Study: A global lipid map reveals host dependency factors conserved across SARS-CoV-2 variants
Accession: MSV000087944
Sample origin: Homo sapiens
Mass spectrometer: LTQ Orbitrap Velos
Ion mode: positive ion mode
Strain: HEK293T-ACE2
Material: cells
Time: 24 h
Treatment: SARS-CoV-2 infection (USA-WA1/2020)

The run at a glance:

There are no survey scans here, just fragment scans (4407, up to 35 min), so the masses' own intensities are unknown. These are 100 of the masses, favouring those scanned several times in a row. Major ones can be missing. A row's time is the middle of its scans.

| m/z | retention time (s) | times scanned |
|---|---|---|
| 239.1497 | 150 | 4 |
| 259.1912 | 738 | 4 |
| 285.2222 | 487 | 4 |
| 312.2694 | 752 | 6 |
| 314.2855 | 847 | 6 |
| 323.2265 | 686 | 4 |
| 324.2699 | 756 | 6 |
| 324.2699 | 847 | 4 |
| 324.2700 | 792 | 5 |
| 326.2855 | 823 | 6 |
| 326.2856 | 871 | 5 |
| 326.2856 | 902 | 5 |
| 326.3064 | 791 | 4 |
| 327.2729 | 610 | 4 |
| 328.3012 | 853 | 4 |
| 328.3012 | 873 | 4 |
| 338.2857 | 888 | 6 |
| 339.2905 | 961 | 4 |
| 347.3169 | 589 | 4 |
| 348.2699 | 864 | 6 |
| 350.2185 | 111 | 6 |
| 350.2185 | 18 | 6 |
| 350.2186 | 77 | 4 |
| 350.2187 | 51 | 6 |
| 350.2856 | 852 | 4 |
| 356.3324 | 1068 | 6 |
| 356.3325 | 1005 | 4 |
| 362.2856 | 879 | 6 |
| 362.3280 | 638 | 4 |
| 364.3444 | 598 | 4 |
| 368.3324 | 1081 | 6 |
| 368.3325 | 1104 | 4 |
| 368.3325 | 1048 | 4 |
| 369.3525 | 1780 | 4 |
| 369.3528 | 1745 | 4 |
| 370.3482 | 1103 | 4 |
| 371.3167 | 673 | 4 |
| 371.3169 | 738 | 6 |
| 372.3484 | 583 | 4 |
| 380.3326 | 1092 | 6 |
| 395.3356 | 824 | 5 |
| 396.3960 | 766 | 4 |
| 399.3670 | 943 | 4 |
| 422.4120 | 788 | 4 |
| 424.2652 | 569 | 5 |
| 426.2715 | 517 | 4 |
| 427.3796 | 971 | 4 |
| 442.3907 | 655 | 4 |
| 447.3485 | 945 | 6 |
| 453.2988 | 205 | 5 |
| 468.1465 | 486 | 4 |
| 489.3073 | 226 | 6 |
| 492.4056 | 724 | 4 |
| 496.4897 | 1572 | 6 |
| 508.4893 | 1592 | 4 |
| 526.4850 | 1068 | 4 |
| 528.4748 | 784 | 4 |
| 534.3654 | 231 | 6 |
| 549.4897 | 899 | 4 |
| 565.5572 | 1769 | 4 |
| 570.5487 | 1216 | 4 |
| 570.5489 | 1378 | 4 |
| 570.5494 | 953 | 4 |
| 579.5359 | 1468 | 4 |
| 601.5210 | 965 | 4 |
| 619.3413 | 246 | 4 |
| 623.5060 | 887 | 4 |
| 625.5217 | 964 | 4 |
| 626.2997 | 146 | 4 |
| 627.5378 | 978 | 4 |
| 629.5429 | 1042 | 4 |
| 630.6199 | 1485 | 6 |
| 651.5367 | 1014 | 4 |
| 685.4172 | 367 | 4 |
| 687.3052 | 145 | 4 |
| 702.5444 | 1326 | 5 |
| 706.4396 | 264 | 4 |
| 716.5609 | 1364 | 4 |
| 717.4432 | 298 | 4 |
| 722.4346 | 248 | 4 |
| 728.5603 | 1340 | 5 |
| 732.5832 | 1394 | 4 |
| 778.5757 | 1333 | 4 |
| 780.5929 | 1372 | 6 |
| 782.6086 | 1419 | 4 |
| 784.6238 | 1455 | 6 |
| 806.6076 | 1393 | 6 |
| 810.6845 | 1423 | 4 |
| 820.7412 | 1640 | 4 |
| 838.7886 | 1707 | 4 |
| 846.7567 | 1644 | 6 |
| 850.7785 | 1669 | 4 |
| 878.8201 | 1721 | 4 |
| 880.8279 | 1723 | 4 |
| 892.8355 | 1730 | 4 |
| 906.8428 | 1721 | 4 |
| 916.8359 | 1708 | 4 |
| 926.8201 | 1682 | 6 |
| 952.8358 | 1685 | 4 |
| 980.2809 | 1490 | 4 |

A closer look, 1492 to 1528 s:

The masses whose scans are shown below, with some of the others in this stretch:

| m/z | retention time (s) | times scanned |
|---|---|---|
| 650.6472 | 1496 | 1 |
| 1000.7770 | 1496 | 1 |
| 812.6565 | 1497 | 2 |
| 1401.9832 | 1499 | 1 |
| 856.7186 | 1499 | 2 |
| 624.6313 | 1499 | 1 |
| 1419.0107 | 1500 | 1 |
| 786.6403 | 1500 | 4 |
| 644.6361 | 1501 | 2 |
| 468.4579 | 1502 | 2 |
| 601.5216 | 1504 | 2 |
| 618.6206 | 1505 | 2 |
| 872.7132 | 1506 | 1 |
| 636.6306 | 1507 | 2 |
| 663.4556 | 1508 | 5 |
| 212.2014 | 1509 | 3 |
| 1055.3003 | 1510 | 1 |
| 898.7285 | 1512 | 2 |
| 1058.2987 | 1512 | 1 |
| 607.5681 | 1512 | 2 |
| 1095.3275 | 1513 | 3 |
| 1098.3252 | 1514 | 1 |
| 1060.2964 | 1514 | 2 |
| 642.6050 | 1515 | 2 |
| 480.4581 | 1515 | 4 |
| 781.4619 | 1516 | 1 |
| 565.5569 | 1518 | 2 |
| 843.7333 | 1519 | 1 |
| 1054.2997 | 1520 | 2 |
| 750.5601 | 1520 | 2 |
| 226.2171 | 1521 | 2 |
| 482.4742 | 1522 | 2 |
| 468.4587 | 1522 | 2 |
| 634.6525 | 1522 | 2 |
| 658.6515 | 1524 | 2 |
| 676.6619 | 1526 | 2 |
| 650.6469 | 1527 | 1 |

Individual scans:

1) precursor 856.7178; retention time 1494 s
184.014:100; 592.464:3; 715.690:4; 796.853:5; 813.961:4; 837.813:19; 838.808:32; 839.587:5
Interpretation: A weak lead: PE 45:0, C50H100NO8P, [M+H-H2O]+. Confidence 0.50.

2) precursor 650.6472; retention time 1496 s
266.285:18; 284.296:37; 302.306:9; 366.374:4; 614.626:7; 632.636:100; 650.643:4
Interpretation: A weak lead: Cer 42:1;O2, C42H83NO3, [M+H]+. Confidence 0.67.
Peak formulas, by exact mass: 266.285 C18H36N+ | 284.296 C18H38NO+ | 302.306 C18H40NO2+ | 614.626 C42H80NO+ | 632.636 C42H82NO2+ | 650.643 C42H84NO3+ precursor

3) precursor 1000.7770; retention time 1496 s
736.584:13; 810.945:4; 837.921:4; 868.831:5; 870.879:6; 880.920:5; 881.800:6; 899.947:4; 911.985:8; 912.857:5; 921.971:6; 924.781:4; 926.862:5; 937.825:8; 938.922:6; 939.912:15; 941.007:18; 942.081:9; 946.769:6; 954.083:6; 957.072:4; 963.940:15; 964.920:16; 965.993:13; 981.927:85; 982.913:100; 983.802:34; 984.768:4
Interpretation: Best ion formula, uncertain: C60H107NO8P+. This scan alone may not settle the call. Some main peaks are unassigned, so the spectrum may be mixed.

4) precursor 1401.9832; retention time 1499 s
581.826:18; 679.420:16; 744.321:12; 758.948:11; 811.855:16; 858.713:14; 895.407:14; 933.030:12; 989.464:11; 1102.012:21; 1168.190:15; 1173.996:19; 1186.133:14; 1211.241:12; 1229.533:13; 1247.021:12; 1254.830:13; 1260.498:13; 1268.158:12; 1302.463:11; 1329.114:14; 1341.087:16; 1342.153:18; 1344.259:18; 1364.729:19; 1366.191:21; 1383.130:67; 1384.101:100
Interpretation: Best ion formula, uncertain: C77H143O17P2+. Another ion of the same compound would help confirm this. Some main peaks are unassigned, so the spectrum may be mixed.

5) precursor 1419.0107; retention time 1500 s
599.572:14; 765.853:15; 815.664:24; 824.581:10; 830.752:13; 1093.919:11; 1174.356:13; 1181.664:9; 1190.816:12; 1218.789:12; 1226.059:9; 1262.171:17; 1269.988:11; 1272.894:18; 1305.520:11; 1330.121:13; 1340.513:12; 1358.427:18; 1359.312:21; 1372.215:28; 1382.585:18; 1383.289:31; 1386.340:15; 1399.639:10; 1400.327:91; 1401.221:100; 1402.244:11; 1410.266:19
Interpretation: Best ion formula, uncertain: C77H146NO17P2+. Some main peaks are unassigned, so the spectrum may be mixed.

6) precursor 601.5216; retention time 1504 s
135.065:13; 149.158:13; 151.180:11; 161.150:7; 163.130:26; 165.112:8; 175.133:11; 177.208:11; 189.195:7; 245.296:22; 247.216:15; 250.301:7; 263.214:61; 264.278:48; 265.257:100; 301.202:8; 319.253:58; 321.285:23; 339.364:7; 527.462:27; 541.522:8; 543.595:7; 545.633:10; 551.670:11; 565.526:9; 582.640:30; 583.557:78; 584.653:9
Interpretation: Best ion formula, uncertain: C39H69O4+. This scan alone may not settle the call. Some main peaks are unassigned, so the spectrum may be mixed.

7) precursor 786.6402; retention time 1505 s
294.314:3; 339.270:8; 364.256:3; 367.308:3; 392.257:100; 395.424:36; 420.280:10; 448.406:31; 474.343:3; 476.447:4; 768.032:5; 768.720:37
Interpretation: A weak lead: PE O-40:2, C45H88NO7P, [M+H]+. This scan alone may not settle the call. Confidence 0.57.
Peak formulas, by exact mass: 339.270 C24H35O+ | 392.257 C19H39NO5P+ | 420.280 C25H41O3P+• | 476.447 C31H58NO2+

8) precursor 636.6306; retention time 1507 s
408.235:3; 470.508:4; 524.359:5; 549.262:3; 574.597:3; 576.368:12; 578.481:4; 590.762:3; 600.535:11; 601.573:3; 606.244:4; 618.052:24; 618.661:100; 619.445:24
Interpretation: Best ion formula, uncertain: C41H82NO3+. This scan alone may not settle the call. Some main peaks are unassigned, so the spectrum may be mixed.

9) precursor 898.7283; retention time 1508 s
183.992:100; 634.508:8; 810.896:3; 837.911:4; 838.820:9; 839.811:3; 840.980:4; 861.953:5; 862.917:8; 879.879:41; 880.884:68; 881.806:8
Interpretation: Best ion formula, uncertain: C52H101NO8P+. This scan alone may not settle the call.

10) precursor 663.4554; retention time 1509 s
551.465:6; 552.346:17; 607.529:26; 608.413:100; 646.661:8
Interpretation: Ion formula C42H64O4P+; adduct and structure open. This scan alone may not settle the call.

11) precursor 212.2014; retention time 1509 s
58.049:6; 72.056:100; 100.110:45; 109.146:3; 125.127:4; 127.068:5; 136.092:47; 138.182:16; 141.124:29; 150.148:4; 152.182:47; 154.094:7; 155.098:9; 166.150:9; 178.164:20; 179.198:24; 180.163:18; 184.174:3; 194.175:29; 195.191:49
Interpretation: Best ion formula, uncertain: C13H26NO+. Some main peaks are unassigned, so the spectrum may be mixed.

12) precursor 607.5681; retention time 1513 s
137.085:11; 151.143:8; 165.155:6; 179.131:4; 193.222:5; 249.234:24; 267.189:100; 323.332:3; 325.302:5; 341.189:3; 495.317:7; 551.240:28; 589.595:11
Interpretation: Ion formula C39H75O4+; adduct and structure open. This scan alone may not settle the call. Some main peaks are unassigned, so the spectrum may be mixed.

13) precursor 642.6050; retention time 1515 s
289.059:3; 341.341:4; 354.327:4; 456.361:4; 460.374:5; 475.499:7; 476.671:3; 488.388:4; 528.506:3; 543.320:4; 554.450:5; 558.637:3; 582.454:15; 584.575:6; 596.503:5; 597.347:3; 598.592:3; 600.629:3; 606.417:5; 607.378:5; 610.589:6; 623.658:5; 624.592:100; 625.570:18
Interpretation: Best ion formula, uncertain: C39H80NO5+.

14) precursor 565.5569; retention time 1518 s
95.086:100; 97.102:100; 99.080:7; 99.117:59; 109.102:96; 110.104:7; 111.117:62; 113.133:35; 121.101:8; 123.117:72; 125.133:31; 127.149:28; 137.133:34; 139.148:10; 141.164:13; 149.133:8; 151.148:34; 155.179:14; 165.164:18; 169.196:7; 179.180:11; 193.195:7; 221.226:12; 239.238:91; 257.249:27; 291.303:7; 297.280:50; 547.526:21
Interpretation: Best ion formula, uncertain: C37H73O3+. Another ion of the same compound would help confirm this. Confidence 0.68.
Peak formulas, by exact mass: 95.086 C7H11+ | 97.102 C7H13+ | 99.080 C6H11O+ | 99.117 C7H15+ | 109.102 C8H13+ | 111.117 C8H15+ | 113.133 C8H17+ | 121.101 C9H13+ | 123.117 C9H15+ | 125.133 C9H17+ | 127.149 C9H19+ | 137.133 C10H17+ | 139.148 C10H19+ | 141.164 C10H21+ | 149.133 C11H17+ | 151.148 C11H19+ | 155.179 C11H23+ | 165.164 C12H21+ | 169.196 C12H25+ | 179.180 C13H23+ | 239.238 C16H31O+ | 257.249 C16H33O2+ | 297.280 C19H37O2+

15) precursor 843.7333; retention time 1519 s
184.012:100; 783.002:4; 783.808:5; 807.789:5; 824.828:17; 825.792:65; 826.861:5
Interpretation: Best ion formula, uncertain: C49H100N2O6P+. This scan alone may not settle the call.

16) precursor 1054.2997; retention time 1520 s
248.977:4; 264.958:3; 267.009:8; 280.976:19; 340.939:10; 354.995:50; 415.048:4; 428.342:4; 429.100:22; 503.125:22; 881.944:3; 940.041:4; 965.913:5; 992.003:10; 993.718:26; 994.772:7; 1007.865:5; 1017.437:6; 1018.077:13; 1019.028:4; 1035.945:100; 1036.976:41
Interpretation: Reads as siloxane background ion. This scan alone may not settle the call. Confidence 0.93.

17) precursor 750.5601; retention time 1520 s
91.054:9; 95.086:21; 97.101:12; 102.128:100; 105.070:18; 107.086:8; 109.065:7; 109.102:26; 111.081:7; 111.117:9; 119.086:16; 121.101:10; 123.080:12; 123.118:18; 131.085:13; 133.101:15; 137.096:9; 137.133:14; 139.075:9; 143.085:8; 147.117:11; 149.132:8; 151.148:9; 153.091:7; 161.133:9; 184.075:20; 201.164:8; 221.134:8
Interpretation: Fragments with one fitting formula: 161.133 C12H17+, 149.132 C11H17+, 147.117 C11H15+, 137.133 C10H17+, 131.085 C10H11+, 123.118 C9H15+, 121.101 C9H13+, 119.086 C9H11+, 111.117 C8H15+, 111.081 C7H11O+, 109.102 C8H13+, 107.086 C8H11+, 105.070 C8H9+, 102.128 C6H16N+, 97.101 C7H13+, 95.086 C7H11+, 91.054 C7H7+.

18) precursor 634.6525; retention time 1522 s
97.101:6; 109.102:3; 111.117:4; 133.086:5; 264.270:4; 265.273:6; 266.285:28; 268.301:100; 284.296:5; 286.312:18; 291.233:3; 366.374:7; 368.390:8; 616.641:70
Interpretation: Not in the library, but it fragments like Cer 42:1;O2 offset by -15.9949 = -O. Ion C42H84NO2+, neutral C42H83NO2. Reads as one oxygen fewer (a deoxy form). The formula is firmer than the structure.
Peak formulas, by exact mass: 97.101 C7H13+ | 109.102 C8H13+ | 111.117 C8H15+ | 266.285 C18H36N+ | 268.301 C18H38N+ | 284.296 C18H38NO+ | 286.312 C18H40NO+ | 366.374 C24H48NO+ | 616.641 C42H82NO+

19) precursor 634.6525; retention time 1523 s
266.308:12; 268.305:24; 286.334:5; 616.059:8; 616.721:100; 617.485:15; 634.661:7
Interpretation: Ion formula C42H84NO2+; adduct and structure open. This scan alone may not settle the call. Some main peaks are unassigned, so the spectrum may be mixed.

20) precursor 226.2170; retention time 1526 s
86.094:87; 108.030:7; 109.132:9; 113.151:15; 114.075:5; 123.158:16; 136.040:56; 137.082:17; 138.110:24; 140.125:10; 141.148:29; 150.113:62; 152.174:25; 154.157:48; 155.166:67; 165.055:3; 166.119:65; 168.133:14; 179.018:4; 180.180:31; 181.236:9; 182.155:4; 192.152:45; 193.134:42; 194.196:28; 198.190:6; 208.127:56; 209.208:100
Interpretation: Best ion formula, uncertain: C14H28NO+. Another ion of the same compound would help confirm this. Some main peaks are unassigned, so the spectrum may be mixed.

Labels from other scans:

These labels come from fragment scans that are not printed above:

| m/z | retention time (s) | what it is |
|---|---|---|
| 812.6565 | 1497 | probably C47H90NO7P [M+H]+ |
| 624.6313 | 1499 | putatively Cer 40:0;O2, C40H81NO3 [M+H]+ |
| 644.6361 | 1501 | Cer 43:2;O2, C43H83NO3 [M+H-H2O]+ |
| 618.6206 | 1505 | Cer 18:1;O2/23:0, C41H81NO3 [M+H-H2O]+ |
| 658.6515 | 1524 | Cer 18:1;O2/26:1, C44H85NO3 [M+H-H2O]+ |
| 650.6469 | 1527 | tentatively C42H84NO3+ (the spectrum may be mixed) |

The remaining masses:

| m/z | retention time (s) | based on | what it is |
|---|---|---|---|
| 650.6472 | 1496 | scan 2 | tentatively Cer 42:1;O2, C42H83NO3 [M+H]+ |
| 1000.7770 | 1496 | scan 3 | tentatively C60H107NO8P+ (the spectrum may be mixed) |
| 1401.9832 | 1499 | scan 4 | tentatively C77H143O17P2+ (the spectrum may be mixed) |
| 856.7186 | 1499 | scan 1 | tentatively PE 45:0, C50H100NO8P [M+H-H2O]+ |
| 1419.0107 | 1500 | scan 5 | tentatively C77H146NO17P2+ (the spectrum may be mixed) |
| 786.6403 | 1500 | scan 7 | tentatively PE O-40:2, C45H88NO7P [M+H]+ |
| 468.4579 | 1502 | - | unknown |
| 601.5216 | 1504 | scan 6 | tentatively C39H69O4+ (the spectrum may be mixed) |
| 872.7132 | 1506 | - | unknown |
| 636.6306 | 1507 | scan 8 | tentatively C41H82NO3+ (the spectrum may be mixed) |
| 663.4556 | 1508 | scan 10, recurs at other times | probably C42H64O4P+ (perhaps background, or a peak's tail) |
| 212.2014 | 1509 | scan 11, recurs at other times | tentatively C13H26NO+ (the spectrum may be mixed) (perhaps background, or a peak's tail) |
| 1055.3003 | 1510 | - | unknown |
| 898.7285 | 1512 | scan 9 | tentatively C52H101NO8P+ |
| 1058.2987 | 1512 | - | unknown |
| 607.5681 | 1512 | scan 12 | probably C39H75O4+ (the spectrum may be mixed) |
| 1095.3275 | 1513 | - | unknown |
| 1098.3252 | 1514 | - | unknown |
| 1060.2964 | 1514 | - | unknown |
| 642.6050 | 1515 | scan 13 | tentatively C39H80NO5+ |
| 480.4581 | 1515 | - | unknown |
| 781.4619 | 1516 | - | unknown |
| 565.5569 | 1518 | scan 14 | tentatively C37H73O3+ |
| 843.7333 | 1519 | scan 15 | tentatively C49H100N2O6P+ |
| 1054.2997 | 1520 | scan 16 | probably a siloxane background ion |
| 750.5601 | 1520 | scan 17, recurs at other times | unknown (perhaps background, or a peak's tail) |
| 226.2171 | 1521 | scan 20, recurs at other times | tentatively C14H28NO+ (the spectrum may be mixed) (perhaps background, or a peak's tail) |
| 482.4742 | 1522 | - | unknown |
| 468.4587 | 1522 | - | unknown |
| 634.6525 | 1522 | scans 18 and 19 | C42H84NO2+ |
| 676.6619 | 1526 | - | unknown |